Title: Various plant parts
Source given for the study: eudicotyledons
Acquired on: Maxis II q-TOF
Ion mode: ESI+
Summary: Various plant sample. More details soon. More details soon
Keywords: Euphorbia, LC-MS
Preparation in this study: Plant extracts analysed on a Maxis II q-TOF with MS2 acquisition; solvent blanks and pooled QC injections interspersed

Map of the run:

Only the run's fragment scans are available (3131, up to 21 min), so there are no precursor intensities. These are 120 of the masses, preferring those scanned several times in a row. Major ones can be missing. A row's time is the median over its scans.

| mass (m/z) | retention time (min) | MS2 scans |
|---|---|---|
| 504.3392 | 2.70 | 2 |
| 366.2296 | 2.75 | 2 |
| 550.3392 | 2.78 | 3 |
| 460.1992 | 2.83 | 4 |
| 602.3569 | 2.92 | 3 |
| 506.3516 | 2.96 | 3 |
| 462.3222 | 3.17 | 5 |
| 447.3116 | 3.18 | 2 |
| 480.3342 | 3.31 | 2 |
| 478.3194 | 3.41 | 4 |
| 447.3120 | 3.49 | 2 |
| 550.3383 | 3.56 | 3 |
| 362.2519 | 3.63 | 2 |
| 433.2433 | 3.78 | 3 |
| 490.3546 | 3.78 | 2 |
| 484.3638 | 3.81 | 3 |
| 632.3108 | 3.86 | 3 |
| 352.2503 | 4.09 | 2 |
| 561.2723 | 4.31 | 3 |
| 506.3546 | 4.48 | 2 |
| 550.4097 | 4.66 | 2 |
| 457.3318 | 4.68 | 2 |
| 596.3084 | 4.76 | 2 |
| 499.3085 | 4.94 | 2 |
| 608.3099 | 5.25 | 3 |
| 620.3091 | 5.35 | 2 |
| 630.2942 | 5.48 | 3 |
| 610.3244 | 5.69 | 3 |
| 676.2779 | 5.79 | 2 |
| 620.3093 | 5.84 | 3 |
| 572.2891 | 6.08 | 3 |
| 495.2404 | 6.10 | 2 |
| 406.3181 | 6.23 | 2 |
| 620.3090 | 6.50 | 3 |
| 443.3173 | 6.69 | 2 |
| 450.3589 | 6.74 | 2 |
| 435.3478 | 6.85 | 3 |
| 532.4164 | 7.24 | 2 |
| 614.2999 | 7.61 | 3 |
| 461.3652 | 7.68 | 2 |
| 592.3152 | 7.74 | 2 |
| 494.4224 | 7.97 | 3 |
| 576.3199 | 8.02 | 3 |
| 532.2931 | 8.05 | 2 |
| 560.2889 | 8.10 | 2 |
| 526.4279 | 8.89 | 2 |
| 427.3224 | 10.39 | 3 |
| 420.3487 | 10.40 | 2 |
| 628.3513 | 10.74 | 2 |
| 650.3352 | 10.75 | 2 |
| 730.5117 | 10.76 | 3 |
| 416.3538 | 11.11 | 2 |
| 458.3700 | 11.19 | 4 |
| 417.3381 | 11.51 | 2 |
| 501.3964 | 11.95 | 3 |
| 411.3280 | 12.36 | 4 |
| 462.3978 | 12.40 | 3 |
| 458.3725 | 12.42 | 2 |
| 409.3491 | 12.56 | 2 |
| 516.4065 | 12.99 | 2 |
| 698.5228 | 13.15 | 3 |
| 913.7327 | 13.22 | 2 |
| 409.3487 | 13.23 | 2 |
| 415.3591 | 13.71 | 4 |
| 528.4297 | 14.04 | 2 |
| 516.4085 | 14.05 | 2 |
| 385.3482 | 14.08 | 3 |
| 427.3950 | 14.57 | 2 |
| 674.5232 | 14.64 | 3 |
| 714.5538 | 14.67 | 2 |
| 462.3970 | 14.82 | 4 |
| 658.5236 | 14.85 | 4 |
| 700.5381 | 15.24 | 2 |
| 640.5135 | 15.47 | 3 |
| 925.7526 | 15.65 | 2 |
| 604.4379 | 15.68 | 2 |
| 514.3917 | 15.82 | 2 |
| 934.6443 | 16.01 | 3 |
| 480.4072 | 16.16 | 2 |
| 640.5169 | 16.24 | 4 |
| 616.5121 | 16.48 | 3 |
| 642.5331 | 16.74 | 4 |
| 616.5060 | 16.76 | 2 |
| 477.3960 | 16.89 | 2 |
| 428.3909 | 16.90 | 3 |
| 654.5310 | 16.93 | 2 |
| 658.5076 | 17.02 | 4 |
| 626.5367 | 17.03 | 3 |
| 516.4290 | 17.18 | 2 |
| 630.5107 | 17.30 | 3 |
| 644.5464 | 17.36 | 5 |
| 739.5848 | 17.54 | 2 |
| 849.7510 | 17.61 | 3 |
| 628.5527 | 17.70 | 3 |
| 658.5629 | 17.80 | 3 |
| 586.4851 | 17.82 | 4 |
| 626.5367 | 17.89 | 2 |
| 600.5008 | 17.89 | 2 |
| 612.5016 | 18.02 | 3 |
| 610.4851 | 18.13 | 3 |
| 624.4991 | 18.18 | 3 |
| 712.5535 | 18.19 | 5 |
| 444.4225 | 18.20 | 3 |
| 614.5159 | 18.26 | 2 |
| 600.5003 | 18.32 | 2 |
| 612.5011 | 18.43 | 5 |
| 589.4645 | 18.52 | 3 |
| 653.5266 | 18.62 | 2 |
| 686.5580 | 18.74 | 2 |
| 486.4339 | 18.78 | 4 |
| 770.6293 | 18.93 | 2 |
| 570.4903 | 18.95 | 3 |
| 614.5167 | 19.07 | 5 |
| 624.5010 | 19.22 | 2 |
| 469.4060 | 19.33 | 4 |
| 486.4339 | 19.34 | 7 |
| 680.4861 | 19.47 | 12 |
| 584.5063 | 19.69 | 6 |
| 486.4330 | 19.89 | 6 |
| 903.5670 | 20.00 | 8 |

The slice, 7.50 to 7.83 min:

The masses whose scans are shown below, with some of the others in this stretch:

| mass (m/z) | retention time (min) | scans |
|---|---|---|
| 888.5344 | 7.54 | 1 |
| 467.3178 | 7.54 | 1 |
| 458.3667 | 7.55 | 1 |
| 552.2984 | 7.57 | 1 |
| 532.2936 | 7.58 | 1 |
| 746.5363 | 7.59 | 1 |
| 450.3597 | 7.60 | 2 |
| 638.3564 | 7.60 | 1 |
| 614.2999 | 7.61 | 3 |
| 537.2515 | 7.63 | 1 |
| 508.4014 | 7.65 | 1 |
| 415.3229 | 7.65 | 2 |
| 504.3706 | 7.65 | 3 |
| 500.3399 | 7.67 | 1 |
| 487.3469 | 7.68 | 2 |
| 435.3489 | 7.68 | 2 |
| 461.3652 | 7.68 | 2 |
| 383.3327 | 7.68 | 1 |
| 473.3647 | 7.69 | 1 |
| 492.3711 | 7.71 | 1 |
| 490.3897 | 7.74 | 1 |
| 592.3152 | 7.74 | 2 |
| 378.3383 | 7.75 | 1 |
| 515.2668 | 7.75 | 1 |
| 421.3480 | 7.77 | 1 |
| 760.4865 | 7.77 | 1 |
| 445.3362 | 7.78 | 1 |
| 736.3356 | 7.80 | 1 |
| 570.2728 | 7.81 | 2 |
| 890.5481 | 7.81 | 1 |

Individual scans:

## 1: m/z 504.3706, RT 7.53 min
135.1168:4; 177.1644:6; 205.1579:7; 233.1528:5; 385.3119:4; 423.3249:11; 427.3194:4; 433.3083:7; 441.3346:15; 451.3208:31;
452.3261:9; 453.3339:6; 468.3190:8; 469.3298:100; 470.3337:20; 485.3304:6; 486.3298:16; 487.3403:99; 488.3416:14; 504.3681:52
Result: Ion formula C30H50NO5+; adduct and structure open. Confidence 0.99.

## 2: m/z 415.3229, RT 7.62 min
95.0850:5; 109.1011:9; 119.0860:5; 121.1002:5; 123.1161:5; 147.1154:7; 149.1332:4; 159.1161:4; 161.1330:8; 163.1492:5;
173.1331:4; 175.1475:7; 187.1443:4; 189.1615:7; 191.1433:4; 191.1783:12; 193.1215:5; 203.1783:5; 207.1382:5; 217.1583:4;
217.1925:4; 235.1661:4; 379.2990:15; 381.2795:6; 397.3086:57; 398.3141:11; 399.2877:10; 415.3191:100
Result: Ion formula C27H43O3+; adduct and structure open. Confidence 1.00.

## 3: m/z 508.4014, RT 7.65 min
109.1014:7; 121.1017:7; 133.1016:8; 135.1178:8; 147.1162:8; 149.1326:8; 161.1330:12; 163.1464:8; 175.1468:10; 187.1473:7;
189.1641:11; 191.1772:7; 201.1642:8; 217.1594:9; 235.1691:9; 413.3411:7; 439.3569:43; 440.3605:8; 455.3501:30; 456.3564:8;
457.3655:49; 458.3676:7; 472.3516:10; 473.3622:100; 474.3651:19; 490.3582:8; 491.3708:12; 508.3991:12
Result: Likely formula C30H50O5 ([M+NH4]+, ion C30H54NO5+). Confidence 0.98.

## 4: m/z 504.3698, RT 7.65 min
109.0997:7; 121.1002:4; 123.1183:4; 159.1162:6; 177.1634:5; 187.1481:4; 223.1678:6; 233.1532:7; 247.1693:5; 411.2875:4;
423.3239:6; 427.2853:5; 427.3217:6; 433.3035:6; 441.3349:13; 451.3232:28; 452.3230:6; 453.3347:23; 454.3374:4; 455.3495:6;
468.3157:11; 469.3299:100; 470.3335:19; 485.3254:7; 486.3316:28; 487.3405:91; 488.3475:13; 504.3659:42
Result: Ion formula C30H50NO5+; adduct and structure open. Confidence 0.99.

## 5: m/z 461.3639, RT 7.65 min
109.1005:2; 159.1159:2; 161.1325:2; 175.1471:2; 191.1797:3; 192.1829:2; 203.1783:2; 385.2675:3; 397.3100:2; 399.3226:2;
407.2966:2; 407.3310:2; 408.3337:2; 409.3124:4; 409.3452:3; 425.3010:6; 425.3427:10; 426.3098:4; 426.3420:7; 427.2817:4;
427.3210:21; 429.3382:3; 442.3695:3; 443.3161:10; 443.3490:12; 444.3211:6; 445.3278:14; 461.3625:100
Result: Tentative composition C29H49O4+. This ion alone may not settle the call.

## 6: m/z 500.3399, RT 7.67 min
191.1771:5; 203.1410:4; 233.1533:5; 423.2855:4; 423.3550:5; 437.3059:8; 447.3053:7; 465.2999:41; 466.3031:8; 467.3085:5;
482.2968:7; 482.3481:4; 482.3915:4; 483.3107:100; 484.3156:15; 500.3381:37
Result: Likely formula C30H42O5 ([M+NH4]+, ion C30H46NO5+). Confidence 0.91.

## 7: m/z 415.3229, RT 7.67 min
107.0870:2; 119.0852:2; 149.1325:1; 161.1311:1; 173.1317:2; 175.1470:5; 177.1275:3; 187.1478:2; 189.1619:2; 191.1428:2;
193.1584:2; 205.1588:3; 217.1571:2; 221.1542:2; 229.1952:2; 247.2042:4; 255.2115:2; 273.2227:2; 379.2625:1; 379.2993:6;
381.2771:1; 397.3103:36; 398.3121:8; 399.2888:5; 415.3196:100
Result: Likely formula C27H42O3 ([M+H]+, ion C27H43O3+). Confidence 0.85.

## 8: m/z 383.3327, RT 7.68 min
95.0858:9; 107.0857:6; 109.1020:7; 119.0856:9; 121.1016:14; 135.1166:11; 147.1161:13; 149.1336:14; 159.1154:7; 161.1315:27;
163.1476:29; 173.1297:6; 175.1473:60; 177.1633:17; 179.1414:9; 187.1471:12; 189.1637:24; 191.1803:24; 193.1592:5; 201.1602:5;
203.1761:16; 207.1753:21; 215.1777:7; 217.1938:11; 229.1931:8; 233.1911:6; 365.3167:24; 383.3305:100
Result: Ion formula C27H43O+; adduct and structure open. Confidence 0.99.

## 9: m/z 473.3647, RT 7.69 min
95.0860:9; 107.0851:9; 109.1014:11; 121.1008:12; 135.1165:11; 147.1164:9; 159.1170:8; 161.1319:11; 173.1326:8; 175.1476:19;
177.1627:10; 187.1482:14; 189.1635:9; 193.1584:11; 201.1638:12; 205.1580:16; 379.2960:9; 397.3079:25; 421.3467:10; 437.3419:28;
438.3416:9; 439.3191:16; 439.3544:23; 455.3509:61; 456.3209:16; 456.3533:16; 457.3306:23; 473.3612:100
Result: Ion formula C30H49O4+; adduct and structure open. Confidence 1.00. Likely class: Prenol lipids.

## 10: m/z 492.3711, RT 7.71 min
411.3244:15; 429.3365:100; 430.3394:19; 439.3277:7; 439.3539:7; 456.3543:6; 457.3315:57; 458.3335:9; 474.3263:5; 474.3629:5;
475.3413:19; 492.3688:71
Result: Formula only (level 4): ion C29H50NO5+; adduct uncertain.

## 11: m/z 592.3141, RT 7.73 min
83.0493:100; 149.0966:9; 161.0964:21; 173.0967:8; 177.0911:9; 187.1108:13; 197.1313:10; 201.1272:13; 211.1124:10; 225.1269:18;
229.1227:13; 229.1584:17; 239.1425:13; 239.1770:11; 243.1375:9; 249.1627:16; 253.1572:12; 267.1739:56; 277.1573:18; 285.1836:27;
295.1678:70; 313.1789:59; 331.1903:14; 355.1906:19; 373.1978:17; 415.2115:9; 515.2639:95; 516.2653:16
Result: Likely formula C31H42O10 ([M+NH4]+, ion C31H46NO10+). Confidence 0.97.

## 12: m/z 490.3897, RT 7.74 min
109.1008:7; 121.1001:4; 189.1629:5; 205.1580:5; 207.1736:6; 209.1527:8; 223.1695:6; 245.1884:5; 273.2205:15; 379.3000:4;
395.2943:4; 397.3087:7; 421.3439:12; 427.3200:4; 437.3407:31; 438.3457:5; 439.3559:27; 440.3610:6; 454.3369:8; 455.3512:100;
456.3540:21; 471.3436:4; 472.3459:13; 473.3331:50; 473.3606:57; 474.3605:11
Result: Likely formula C30H48O4 ([M+NH4]+, ion C30H52NO4+). Confidence 0.94.

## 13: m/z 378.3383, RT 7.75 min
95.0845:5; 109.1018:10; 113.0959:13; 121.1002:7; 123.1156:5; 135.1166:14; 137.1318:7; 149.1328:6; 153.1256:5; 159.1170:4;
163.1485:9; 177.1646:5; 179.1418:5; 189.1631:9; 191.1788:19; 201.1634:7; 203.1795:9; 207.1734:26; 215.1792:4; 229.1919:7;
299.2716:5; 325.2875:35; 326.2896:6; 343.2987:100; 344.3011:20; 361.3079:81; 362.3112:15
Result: Likely formula C24H40O2 ([M+NH4]+, ion C24H44NO2+). Confidence 0.97. Likely class: Steroids and steroid derivatives.
Ranked candidates for C24H40O2 [M+NH4]+: Aglaiabbreviatin C, CC(=O)C1CCC2(C)C1CCC1C3(C)CCC(O)C(C)(C)C3CCC12C (0.14); something else (0.86)

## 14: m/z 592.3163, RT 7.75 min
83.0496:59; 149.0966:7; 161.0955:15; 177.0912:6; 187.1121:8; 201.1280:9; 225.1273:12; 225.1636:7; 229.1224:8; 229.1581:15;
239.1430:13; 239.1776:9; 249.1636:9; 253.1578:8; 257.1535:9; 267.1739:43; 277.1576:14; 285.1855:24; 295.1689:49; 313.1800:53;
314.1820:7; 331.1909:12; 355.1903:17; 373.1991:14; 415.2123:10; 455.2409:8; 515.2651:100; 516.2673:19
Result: Likely formula C31H42O10 ([M+NH4]+, ion C31H46NO10+). Confidence 0.97.

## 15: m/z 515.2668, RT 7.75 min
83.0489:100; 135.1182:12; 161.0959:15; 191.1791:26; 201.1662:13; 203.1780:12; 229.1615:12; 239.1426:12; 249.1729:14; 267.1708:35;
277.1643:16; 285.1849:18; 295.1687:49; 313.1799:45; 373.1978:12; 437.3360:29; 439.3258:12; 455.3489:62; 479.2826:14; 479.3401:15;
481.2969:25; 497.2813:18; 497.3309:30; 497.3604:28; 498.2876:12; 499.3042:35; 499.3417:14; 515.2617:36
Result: Tentative composition C29H39O8+.

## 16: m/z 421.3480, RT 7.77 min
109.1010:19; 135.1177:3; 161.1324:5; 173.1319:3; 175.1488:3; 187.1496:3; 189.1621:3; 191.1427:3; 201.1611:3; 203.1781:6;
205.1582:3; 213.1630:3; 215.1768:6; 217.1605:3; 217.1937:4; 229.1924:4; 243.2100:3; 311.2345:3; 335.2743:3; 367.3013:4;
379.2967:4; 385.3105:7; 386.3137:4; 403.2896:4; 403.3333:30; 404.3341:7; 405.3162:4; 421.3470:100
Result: Ion formula C30H45O+; adduct and structure open. May be an in-source fragment.

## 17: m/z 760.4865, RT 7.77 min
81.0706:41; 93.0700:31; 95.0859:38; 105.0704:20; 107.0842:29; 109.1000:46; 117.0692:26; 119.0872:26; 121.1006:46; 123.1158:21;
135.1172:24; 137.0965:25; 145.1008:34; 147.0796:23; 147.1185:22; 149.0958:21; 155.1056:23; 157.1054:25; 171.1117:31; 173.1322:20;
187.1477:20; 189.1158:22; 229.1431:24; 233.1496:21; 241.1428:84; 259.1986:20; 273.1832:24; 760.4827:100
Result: Tentative composition C39H70NO13+. Confidence 0.55.

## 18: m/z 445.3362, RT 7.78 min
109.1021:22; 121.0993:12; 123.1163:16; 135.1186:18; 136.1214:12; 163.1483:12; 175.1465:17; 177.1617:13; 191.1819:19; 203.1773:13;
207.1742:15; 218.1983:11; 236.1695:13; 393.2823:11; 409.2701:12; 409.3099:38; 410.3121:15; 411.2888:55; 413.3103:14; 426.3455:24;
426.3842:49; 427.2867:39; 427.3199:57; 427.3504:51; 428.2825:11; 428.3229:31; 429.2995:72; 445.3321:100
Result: Fragments with one fitting formula: 109.1021 C8H13+.

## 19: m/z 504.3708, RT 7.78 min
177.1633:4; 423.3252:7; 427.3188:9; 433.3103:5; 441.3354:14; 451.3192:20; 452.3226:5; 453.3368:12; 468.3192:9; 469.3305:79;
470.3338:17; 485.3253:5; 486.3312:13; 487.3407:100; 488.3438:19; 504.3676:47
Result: Ion formula C30H50NO5+; adduct and structure open. Confidence 0.99.

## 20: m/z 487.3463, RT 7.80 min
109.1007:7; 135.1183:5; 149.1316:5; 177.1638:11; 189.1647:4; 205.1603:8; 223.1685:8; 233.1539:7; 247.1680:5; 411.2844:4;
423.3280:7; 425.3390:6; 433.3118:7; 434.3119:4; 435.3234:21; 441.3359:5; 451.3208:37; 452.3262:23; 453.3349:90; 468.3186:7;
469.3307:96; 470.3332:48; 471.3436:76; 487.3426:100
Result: Ion formula C30H47O5+; adduct and structure open.

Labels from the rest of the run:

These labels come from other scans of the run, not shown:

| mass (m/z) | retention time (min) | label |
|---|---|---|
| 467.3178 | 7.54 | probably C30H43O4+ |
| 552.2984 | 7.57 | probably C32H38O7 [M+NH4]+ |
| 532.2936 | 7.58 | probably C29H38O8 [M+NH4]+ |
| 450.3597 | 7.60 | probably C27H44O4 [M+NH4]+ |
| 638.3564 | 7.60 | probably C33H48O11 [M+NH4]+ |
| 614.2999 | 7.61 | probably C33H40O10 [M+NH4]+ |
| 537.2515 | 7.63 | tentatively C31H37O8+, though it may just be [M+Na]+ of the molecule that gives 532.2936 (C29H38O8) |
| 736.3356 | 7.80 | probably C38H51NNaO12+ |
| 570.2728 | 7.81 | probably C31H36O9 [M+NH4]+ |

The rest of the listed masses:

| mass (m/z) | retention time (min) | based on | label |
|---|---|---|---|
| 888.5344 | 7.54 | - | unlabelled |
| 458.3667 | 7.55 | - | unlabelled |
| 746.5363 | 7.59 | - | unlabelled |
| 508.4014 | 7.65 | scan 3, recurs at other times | probably C30H50O5 [M+NH4]+ (perhaps background, or a peak's tail) |
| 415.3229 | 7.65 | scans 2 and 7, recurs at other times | probably C27H42O3 [M+H]+ (perhaps background, or a peak's tail) |
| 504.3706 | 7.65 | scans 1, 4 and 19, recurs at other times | C30H50NO5+ (perhaps background, or a peak's tail) |
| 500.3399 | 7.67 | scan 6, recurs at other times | probably C30H42O5 [M+NH4]+ (perhaps background, or a peak's tail) |
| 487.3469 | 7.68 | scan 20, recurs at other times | probably C30H47O5+ (perhaps background, or a peak's tail) |
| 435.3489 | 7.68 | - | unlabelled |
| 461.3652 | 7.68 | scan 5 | tentatively C29H49O4+ |
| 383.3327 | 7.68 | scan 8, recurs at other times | C27H43O+ (perhaps background, or a peak's tail) |
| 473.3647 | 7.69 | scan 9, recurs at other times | C30H49O4+ (perhaps background, or a peak's tail) |
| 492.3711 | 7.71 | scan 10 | C29H50NO5+ |
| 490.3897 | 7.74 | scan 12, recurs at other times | probably C30H48O4 [M+NH4]+ (perhaps background, or a peak's tail) |
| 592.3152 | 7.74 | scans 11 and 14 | probably C31H42O10 [M+NH4]+ |
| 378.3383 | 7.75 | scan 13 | probably C24H40O2 [M+NH4]+ |
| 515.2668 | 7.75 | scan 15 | tentatively C29H39O8+ |
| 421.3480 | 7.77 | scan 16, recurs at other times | probably C30H45O+ (perhaps background, or a peak's tail) |
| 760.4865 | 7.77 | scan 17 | tentatively C39H70NO13+ |
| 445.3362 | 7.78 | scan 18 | unlabelled |
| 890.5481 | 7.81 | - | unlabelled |